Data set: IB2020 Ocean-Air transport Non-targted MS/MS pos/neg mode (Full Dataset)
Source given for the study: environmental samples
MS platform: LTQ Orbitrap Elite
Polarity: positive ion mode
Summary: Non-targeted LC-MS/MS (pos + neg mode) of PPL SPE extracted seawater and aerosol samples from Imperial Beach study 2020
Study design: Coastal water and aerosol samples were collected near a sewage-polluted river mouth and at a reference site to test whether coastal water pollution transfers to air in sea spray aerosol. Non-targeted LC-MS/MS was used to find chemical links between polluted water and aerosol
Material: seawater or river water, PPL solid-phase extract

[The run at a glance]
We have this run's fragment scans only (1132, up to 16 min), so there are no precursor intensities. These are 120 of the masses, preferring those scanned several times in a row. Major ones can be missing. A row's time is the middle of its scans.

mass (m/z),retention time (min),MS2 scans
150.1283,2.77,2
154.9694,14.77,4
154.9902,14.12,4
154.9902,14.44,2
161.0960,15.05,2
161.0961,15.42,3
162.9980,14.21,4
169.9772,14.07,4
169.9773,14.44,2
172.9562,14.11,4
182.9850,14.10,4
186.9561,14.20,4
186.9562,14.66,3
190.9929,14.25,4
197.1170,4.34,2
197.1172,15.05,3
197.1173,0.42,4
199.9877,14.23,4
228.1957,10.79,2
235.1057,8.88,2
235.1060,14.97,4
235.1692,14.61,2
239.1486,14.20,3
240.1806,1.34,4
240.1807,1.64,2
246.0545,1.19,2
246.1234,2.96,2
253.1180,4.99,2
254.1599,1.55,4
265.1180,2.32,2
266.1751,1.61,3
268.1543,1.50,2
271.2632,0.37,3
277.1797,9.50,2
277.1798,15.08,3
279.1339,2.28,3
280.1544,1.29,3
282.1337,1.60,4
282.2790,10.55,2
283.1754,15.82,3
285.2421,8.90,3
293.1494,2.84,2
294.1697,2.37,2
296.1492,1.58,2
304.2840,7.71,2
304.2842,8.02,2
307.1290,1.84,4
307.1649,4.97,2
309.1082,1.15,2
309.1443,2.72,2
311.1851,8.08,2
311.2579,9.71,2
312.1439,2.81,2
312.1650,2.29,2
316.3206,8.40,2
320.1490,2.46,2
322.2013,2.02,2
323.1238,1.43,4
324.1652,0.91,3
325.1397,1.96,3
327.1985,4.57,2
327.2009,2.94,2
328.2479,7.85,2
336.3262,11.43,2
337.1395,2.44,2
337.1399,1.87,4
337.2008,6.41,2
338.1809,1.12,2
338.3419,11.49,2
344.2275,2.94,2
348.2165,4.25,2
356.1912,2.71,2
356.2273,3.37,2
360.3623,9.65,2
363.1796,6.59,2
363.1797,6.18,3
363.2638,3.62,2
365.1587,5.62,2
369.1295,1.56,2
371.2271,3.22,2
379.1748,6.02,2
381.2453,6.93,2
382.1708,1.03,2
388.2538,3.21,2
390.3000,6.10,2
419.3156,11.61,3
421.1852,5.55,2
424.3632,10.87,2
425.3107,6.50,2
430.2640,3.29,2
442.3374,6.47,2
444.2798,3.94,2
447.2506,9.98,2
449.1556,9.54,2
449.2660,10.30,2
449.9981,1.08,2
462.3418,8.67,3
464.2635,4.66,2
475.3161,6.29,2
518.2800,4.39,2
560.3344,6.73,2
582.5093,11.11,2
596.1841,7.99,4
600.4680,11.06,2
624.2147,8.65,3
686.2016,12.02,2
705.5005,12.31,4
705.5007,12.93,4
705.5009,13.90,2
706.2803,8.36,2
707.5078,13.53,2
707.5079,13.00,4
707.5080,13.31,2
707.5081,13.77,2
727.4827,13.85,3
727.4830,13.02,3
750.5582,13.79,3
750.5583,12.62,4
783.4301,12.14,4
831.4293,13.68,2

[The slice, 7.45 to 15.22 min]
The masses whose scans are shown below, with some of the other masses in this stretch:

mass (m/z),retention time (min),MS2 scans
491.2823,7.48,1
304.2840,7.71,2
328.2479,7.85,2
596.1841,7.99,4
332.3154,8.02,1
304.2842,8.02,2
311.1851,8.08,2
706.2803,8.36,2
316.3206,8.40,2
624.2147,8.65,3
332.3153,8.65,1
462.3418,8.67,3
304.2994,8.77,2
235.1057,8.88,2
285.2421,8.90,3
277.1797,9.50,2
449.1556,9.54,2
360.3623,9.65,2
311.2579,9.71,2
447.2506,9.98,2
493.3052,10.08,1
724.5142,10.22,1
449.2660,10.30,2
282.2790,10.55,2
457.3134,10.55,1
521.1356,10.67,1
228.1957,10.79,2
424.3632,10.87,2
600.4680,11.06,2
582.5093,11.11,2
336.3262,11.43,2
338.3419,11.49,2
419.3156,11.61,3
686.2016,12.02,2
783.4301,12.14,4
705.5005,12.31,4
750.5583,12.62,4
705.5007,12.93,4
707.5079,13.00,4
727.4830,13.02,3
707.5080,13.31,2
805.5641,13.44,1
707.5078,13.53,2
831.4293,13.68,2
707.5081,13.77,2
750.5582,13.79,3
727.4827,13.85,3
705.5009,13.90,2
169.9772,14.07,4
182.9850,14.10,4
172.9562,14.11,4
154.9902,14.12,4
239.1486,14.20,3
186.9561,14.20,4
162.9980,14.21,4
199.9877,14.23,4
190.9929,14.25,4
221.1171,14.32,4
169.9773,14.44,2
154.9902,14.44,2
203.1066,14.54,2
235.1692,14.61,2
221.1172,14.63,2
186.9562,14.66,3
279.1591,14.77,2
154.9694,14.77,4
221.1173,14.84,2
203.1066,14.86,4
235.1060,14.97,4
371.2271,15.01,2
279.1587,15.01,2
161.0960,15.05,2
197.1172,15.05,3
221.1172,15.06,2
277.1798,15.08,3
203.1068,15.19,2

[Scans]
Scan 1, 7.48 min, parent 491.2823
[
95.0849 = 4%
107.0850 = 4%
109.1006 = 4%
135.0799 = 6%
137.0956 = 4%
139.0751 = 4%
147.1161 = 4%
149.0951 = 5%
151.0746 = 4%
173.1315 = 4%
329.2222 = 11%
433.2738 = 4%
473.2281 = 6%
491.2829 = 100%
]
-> By mass alone: 173.1315 C13H17+, 149.0951 C10H13O+, 147.1161 C11H15+, 139.0751 C8H11O2+, 137.0956 C9H13O+, 135.0799 C9H11O+, 109.1006 C8H13+, 107.0850 C8H11+, 95.0849 C7H11+.

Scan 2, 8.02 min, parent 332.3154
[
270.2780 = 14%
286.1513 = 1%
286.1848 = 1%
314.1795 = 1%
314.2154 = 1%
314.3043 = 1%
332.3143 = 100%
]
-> Ion formula C19H42NO3+; adduct and structure open.
Annotated peaks:
- m/z 332.3143 C19H42NO3+ precursor
- m/z 314.3043 C19H40NO2+
- m/z 270.2780 C17H36NO+

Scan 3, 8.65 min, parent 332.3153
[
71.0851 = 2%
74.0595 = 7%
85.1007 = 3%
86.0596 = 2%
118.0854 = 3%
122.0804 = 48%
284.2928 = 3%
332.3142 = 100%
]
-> Ion formula C19H42NO3+; adduct and structure open. Class: Organonitrogen compounds.
Annotated peaks:
- m/z 332.3142 C19H42NO3+ precursor
- m/z 284.2928 C18H38NO+
- m/z 122.0804 C4H12NO3+
- m/z 118.0854 C5H12NO2+
- m/z 85.1007 C6H13+
- m/z 74.0595 C3H8NO+
- m/z 71.0851 C5H11+
Candidates for C19H42NO3 [M]+, with the chance of each:
- CCCCCCCCCCCCCCC[N+](O)(CCO)CCO (in silico) (15%)
- something else (85%)

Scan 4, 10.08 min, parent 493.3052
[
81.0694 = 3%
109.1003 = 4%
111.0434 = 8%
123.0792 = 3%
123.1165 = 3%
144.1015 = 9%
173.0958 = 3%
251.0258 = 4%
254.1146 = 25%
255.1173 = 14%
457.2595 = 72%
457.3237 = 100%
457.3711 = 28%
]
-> By mass alone: 144.1015 C7H14NO2+, 111.0434 C6H7O2+.

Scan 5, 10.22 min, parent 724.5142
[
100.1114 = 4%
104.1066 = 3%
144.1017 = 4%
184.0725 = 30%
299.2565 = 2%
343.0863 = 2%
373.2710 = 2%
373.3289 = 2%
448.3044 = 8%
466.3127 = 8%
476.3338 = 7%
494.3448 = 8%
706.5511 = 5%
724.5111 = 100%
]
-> Candidate ion formulas, none certain: C44H70NO7+, score 0.59. Top candidate: [M+H]+ of C44H69NO7. If C44H70NO7+: peaks explained: 494.3448 C28H48NO6+, 476.3338 C28H46NO5+, 466.3127 C26H44NO6+, 448.3044 C26H42NO5+, 373.3289 C22H45O4+, 373.2710 C24H37O3+, 299.2565 C18H35O3+, 144.1017 C7H14NO2+, 104.1066 C5H14NO+, 100.1114 C6H14N+.

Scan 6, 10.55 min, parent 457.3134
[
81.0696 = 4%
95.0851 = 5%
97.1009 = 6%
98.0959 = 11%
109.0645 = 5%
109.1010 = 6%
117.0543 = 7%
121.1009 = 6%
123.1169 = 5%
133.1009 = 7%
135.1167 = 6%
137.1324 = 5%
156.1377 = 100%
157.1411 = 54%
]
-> Best ion formula, uncertain: C23H46NaO7+. This ion alone may not settle the call.

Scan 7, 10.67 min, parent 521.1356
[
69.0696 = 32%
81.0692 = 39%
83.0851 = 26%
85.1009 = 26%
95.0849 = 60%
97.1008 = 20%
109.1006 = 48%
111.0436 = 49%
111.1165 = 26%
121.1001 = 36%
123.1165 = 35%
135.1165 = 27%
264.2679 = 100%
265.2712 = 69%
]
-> By mass alone: 135.1165 C10H15+, 123.1165 C9H15+, 121.1001 C9H13+, 111.1165 C8H15+, 111.0436 C6H7O2+, 109.1006 C8H13+, 97.1008 C7H13+, 95.0849 C7H11+, 85.1009 C6H13+, 83.0851 C6H11+, 81.0692 C6H9+, 69.0696 C5H9+.

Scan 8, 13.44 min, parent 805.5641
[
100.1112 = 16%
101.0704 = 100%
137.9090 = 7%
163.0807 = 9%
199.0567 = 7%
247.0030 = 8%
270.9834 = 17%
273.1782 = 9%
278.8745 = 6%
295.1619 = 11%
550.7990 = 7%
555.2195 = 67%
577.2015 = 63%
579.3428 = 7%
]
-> By mass alone: 101.0704 C4H9N2O+, 100.1112 C6H14N+.

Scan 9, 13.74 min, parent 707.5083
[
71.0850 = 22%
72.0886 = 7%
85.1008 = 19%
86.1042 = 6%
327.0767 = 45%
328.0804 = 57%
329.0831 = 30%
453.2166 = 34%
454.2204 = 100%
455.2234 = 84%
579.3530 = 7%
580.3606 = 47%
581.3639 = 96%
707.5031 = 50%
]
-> By mass alone: 85.1008 C6H13+, 71.0850 C5H11+.

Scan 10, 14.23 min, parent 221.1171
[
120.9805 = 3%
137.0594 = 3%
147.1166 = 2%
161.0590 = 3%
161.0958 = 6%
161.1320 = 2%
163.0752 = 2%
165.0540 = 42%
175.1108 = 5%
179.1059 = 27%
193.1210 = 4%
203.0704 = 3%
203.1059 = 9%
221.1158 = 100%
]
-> Ion formula C13H17O3+; adduct and structure open.
Annotated peaks:
- m/z 221.1158 C13H17O3+ precursor
- m/z 203.1059 C13H15O2+
- m/z 193.1210 C12H17O2+
- m/z 179.1059 C11H15O2+
- m/z 175.1108 C12H15O+
- m/z 165.0540 C9H9O3+
- m/z 163.0752 C10H11O2+
- m/z 161.0958 C11H13O+
- m/z 161.0590 C10H9O2+
- m/z 147.1166 C11H15+
- m/z 137.0594 C8H9O2+

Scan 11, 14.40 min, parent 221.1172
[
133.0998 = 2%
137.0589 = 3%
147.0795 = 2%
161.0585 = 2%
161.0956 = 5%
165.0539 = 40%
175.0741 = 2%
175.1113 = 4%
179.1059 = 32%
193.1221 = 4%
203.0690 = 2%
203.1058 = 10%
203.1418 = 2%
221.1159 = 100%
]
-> Ion formula C13H17O3+; adduct and structure open.
Annotated peaks:
- m/z 221.1159 C13H17O3+ precursor
- m/z 203.1058 C13H15O2+
- m/z 193.1221 C12H17O2+
- m/z 179.1059 C11H15O2+
- m/z 175.1113 C12H15O+
- m/z 175.0741 C11H11O2+
- m/z 165.0539 C9H9O3+
- m/z 161.0956 C11H13O+
- m/z 161.0585 C10H9O2+
- m/z 147.0795 C10H11O+
- m/z 137.0589 C8H9O2+
- m/z 133.0998 C10H13+

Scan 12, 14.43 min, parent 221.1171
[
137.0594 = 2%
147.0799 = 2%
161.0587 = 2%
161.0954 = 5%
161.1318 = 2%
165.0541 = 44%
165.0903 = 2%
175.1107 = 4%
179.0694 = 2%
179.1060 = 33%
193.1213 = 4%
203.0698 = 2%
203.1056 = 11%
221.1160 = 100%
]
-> Ion formula C13H17O3+; adduct and structure open.
Annotated peaks:
- m/z 221.1160 C13H17O3+ precursor
- m/z 203.1056 C13H15O2+
- m/z 193.1213 C12H17O2+
- m/z 179.1060 C11H15O2+
- m/z 175.1107 C12H15O+
- m/z 165.0541 C9H9O3+
- m/z 161.0954 C11H13O+
- m/z 161.0587 C10H9O2+
- m/z 147.0799 C10H11O+

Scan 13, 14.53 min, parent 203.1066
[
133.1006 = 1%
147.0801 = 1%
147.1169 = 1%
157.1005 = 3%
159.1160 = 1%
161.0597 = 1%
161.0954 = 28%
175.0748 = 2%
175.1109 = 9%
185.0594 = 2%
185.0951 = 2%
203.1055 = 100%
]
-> Ion formula C13H15O2+; adduct and structure open.
Annotated peaks:
- m/z 203.1055 C13H15O2+ precursor
- m/z 185.0951 C13H13O+
- m/z 175.1109 C12H15O+
- m/z 175.0748 C11H11O2+
- m/z 161.0954 C11H13O+
- m/z 157.1005 C12H13+
- m/z 147.1169 C11H15+
- m/z 147.0801 C10H11O+

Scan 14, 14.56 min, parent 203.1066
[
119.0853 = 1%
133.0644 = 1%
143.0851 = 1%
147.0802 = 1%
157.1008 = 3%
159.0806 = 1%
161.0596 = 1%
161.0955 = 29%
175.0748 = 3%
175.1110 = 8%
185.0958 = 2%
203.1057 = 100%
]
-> Ion formula C13H15O2+; adduct and structure open.
Annotated peaks:
- m/z 203.1057 C13H15O2+ precursor
- m/z 185.0958 C13H13O+
- m/z 175.1110 C12H15O+
- m/z 175.0748 C11H11O2+
- m/z 161.0955 C11H13O+
- m/z 161.0596 C10H9O2+
- m/z 157.1008 C12H13+
- m/z 143.0851 C11H11+
- m/z 133.0644 C9H9O+

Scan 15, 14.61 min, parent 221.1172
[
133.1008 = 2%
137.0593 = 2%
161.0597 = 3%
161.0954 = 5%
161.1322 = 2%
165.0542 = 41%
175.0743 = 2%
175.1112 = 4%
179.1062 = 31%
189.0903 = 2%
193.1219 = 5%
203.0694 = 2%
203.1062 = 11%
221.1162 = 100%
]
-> Ion formula C13H17O3+; adduct and structure open.
Annotated peaks:
- m/z 221.1162 C13H17O3+ precursor
- m/z 203.1062 C13H15O2+
- m/z 193.1219 C12H17O2+
- m/z 189.0903 C12H13O2+
- m/z 179.1062 C11H15O2+
- m/z 175.1112 C12H15O+
- m/z 175.0743 C11H11O2+
- m/z 165.0542 C9H9O3+
- m/z 161.0954 C11H13O+
- m/z 161.0597 C10H9O2+
- m/z 137.0593 C8H9O2+
- m/z 133.1008 C10H13+

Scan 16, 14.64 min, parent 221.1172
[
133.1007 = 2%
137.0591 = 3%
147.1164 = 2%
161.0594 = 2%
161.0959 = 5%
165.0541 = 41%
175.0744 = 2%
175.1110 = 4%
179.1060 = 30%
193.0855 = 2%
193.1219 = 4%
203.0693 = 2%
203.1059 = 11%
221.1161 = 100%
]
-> Ion formula C13H17O3+; adduct and structure open.
Annotated peaks:
- m/z 221.1161 C13H17O3+ precursor
- m/z 203.1059 C13H15O2+
- m/z 193.1219 C12H17O2+
- m/z 193.0855 C11H13O3+
- m/z 179.1060 C11H15O2+
- m/z 175.1110 C12H15O+
- m/z 175.0744 C11H11O2+
- m/z 165.0541 C9H9O3+
- m/z 161.0959 C11H13O+
- m/z 161.0594 C10H9O2+
- m/z 147.1164 C11H15+
- m/z 137.0591 C8H9O2+
- m/z 133.1007 C10H13+

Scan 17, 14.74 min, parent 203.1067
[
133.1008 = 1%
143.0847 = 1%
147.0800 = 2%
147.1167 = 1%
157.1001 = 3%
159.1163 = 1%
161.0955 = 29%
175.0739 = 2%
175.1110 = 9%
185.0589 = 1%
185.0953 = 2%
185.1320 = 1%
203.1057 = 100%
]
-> Ion formula C13H15O2+; adduct and structure open.
Annotated peaks:
- m/z 203.1057 C13H15O2+ precursor
- m/z 185.0953 C13H13O+
- m/z 175.1110 C12H15O+
- m/z 175.0739 C11H11O2+
- m/z 161.0955 C11H13O+
- m/z 159.1163 C12H15+
- m/z 157.1001 C12H13+
- m/z 147.0800 C10H11O+
- m/z 143.0847 C11H11+
- m/z 133.1008 C10H13+

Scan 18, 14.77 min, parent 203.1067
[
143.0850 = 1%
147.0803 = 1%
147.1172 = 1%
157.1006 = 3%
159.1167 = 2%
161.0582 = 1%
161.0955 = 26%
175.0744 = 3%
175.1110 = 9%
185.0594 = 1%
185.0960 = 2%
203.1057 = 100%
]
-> Ion formula C13H15O2+; adduct and structure open.
Annotated peaks:
- m/z 203.1057 C13H15O2+ precursor
- m/z 185.0960 C13H13O+
- m/z 175.1110 C12H15O+
- m/z 175.0744 C11H11O2+
- m/z 161.0955 C11H13O+
- m/z 161.0582 C10H9O2+
- m/z 159.1167 C12H15+
- m/z 157.1006 C12H13+
- m/z 147.0803 C10H11O+
- m/z 143.0850 C11H11+

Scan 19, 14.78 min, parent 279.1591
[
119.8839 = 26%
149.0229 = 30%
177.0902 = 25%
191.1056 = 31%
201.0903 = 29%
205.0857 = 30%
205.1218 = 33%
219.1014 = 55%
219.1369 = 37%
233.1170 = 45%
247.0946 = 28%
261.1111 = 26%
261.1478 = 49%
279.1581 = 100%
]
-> Ion formula C16H23O4+; adduct and structure open.
Annotated peaks:
- m/z 279.1581 C16H23O4+ precursor
- m/z 261.1478 C16H21O3+
- m/z 233.1170 C14H17O3+
- m/z 219.1369 C14H19O2+
- m/z 219.1014 C13H15O3+
- m/z 205.1218 C13H17O2+
- m/z 205.0857 C12H13O3+
- m/z 201.0903 C13H13O2+
- m/z 191.1056 C12H15O2+
- m/z 177.0902 C11H13O2+
- m/z 149.0229 C8H5O3+

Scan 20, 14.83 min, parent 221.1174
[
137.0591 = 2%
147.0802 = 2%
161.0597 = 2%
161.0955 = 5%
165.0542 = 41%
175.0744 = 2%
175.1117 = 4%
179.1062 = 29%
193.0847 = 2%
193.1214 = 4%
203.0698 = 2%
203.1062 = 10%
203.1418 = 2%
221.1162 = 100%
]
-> Ion formula C13H17O3+; adduct and structure open.
Annotated peaks:
- m/z 221.1162 C13H17O3+ precursor
- m/z 203.1062 C13H15O2+
- m/z 193.1214 C12H17O2+
- m/z 193.0847 C11H13O3+
- m/z 179.1062 C11H15O2+
- m/z 175.1117 C12H15O+
- m/z 175.0744 C11H11O2+
- m/z 165.0542 C9H9O3+
- m/z 161.0955 C11H13O+
- m/z 161.0597 C10H9O2+
- m/z 147.0802 C10H11O+

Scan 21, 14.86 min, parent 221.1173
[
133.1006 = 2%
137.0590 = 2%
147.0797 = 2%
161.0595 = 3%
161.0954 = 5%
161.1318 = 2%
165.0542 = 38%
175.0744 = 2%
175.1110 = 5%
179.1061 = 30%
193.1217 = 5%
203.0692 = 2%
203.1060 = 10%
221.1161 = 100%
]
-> Ion formula C13H17O3+; adduct and structure open.
Annotated peaks:
- m/z 221.1161 C13H17O3+ precursor
- m/z 203.1060 C13H15O2+
- m/z 193.1217 C12H17O2+
- m/z 179.1061 C11H15O2+
- m/z 175.1110 C12H15O+
- m/z 175.0744 C11H11O2+
- m/z 165.0542 C9H9O3+
- m/z 161.0954 C11H13O+
- m/z 161.0595 C10H9O2+
- m/z 147.0797 C10H11O+
- m/z 137.0590 C8H9O2+

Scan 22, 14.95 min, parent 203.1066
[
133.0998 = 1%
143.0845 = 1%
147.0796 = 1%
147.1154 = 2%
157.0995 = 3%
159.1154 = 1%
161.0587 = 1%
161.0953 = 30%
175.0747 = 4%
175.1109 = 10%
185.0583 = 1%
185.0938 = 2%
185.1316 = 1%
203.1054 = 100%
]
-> Ion formula C13H15O2+; adduct and structure open.
Annotated peaks:
- m/z 203.1054 C13H15O2+ precursor
- m/z 175.1109 C12H15O+
- m/z 175.0747 C11H11O2+
- m/z 161.0953 C11H13O+
- m/z 157.0995 C12H13+
- m/z 147.1154 C11H15+

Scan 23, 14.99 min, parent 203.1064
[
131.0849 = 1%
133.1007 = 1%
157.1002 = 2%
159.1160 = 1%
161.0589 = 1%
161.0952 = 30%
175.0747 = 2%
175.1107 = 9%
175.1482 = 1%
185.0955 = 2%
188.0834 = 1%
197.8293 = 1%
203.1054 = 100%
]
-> Ion formula C13H15O2+; adduct and structure open.
Annotated peaks:
- m/z 203.1054 C13H15O2+ precursor
- m/z 185.0955 C13H13O+
- m/z 175.1107 C12H15O+
- m/z 175.0747 C11H11O2+
- m/z 161.0952 C11H13O+
- m/z 159.1160 C12H15+
- m/z 157.1002 C12H13+

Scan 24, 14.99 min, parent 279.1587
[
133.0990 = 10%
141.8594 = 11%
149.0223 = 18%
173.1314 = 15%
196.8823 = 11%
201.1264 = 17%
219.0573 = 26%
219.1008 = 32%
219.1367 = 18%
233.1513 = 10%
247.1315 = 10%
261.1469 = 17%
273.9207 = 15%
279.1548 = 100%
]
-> Ion formula C16H23O4+; adduct and structure open.
Annotated peaks:
- m/z 279.1548 C16H23O4+ precursor
- m/z 261.1469 C16H21O3+
- m/z 247.1315 C15H19O3+
- m/z 219.1367 C14H19O2+
- m/z 219.1008 C13H15O3+
- m/z 201.1264 C14H17O+
- m/z 173.1314 C13H17+
- m/z 149.0223 C8H5O3+
Candidates for C16H22O4 [M+H]+, with the chance of each:
- Alpiniaterpene A, C=C1CCC(C(C)C(=O)O)C2C=C(C(=O)OC)CCC12 (11%)
- Gymnodrimane D, COC1OC2OC(=O)C3=CCC4C(C)(C)CCCC14C32 (4%)
- something else (85%)

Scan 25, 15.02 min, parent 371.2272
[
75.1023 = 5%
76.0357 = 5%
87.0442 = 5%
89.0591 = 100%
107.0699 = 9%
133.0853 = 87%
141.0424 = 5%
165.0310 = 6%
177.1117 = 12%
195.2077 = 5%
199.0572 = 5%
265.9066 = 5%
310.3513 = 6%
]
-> Octaethylene glycol, OCCOCCOCCOCCOCCOCCOCCOCCO or a close isomer (C16H34O9, [M+H]+). Class: Organooxygen compounds.
Annotated peaks:
- m/z 177.1117 C8H17O4+
- m/z 133.0853 C6H13O3+
- m/z 107.0699 C4H11O3+
- m/z 89.0591 C4H9O2+
- m/z 87.0442 C4H7O2+
Candidates for C16H34O9 [M+H]+, with the chance of each:
- Octaethylene glycol, OCCOCCOCCOCCOCCOCCOCCOCCO (45%)
- something else (55%)

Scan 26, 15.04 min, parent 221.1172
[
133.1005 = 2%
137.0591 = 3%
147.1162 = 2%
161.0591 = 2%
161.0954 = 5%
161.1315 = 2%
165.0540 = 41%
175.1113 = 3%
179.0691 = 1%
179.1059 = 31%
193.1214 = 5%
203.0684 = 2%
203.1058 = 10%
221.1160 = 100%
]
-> Ion formula C13H17O3+; adduct and structure open.
Annotated peaks:
- m/z 221.1160 C13H17O3+ precursor
- m/z 203.1058 C13H15O2+
- m/z 193.1214 C12H17O2+
- m/z 179.1059 C11H15O2+
- m/z 175.1113 C12H15O+
- m/z 165.0540 C9H9O3+
- m/z 161.0954 C11H13O+
- m/z 161.0591 C10H9O2+
- m/z 137.0591 C8H9O2+

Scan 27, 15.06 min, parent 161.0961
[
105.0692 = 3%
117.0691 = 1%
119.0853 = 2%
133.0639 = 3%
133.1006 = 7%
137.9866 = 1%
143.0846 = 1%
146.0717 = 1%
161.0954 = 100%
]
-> Ion formula C11H13O+; adduct and structure open. May be an in-source fragment.
Annotated peaks:
- m/z 161.0954 C11H13O+ precursor
- m/z 146.0717 C10H10O+•
- m/z 143.0846 C11H11+
- m/z 133.1006 C10H13+
- m/z 133.0639 C9H9O+
- m/z 119.0853 C9H11+
- m/z 117.0691 C9H9+
- m/z 105.0692 C8H9+

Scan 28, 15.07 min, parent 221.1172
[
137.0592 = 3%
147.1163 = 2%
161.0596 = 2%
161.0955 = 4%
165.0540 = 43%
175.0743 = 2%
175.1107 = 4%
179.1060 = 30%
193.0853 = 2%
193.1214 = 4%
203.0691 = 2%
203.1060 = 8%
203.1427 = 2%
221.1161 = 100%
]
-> Ion formula C13H17O3+; adduct and structure open.
Annotated peaks:
- m/z 221.1161 C13H17O3+ precursor
- m/z 203.1060 C13H15O2+
- m/z 193.1214 C12H17O2+
- m/z 193.0853 C11H13O3+
- m/z 179.1060 C11H15O2+
- m/z 175.1107 C12H15O+
- m/z 165.0540 C9H9O3+
- m/z 161.0955 C11H13O+
- m/z 161.0596 C10H9O2+
- m/z 147.1163 C11H15+
- m/z 137.0592 C8H9O2+

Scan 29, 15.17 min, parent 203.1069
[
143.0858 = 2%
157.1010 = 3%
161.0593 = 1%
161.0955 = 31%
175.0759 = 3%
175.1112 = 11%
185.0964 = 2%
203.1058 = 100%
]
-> Ion formula C13H15O2+; adduct and structure open.
Annotated peaks:
- m/z 203.1058 C13H15O2+ precursor
- m/z 175.1112 C12H15O+
- m/z 161.0955 C11H13O+
- m/z 161.0593 C10H9O2+
- m/z 157.1010 C12H13+
- m/z 143.0858 C11H11+

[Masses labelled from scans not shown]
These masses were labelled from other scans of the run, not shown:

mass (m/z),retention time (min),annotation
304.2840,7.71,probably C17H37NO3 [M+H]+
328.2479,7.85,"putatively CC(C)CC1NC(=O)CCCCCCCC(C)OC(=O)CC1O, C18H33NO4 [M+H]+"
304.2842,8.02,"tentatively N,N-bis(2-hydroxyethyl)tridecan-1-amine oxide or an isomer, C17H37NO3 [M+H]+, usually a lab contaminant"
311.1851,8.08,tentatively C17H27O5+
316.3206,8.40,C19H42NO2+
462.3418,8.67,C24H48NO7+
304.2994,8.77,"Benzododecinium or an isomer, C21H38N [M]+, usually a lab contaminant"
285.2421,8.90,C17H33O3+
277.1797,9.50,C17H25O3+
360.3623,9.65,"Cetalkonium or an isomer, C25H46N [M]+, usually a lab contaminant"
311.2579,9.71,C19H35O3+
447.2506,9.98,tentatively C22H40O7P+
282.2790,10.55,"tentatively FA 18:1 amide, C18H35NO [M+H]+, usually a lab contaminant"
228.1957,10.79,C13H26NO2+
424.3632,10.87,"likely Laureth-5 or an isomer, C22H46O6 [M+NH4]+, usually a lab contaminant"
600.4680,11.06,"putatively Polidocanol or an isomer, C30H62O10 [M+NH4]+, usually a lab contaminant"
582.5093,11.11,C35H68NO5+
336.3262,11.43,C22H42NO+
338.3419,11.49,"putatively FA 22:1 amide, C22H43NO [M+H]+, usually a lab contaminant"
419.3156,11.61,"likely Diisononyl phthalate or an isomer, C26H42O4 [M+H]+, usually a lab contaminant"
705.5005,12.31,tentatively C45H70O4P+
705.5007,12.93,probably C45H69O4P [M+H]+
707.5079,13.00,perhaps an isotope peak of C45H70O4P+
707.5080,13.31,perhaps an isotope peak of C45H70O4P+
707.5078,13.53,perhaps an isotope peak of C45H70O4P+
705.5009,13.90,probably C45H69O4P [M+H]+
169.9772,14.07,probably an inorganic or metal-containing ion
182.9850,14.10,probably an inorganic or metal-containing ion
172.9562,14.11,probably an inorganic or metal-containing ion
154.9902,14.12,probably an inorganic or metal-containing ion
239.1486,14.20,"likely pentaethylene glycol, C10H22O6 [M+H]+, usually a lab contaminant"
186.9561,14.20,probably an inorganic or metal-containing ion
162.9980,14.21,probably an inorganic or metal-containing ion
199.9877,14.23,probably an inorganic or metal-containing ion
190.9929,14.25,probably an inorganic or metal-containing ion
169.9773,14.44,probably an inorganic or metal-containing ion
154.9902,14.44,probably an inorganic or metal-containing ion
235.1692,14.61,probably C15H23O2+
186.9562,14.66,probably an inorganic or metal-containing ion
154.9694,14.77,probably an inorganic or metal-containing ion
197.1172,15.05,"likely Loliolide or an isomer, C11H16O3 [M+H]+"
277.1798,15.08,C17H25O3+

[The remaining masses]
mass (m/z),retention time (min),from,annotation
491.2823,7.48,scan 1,no label
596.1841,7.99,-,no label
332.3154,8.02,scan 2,C19H42NO3+
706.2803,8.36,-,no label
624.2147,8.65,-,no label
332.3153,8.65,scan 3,C19H42NO3+
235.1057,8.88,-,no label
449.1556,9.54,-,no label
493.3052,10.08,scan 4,no label
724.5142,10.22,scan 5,no label
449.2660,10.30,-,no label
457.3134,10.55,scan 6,tentatively C23H46NaO7+
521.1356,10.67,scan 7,no label
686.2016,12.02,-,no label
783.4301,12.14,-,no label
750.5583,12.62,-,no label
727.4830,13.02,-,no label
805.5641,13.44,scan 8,no label
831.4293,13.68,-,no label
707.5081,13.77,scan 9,no label
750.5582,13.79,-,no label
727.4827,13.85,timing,probably [M+Na]+ of the molecule that gives 705.5009 (C45H69O4P)
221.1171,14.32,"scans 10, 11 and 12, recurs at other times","C13H17O3+ (perhaps background, or a peak's tail)"
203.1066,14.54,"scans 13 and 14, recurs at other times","C13H15O2+ (perhaps background, or a peak's tail)"
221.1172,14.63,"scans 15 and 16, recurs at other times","C13H17O3+ (perhaps background, or a peak's tail)"
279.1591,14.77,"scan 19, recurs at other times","C16H23O4+ (perhaps background, or a peak's tail)"
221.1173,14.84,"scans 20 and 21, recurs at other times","C13H17O3+ (perhaps background, or a peak's tail)"
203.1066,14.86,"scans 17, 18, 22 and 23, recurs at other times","C13H15O2+ (perhaps background, or a peak's tail)"
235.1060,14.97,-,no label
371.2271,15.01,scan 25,"Octaethylene glycol or an isomer, C16H34O9 [M+H]+, usually a lab contaminant"
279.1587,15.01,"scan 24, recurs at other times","C16H23O4+ (perhaps background, or a peak's tail)"
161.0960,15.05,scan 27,C11H13O+
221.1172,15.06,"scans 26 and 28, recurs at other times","C13H17O3+ (perhaps background, or a peak's tail)"
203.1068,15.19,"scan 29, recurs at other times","C13H15O2+ (perhaps background, or a peak's tail)"

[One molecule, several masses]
- At 13.90 min, 2 masses probably come from one molecule, C45H69O4P: 705.5009 [M+H]+ and 727.4827 [M+Na]+.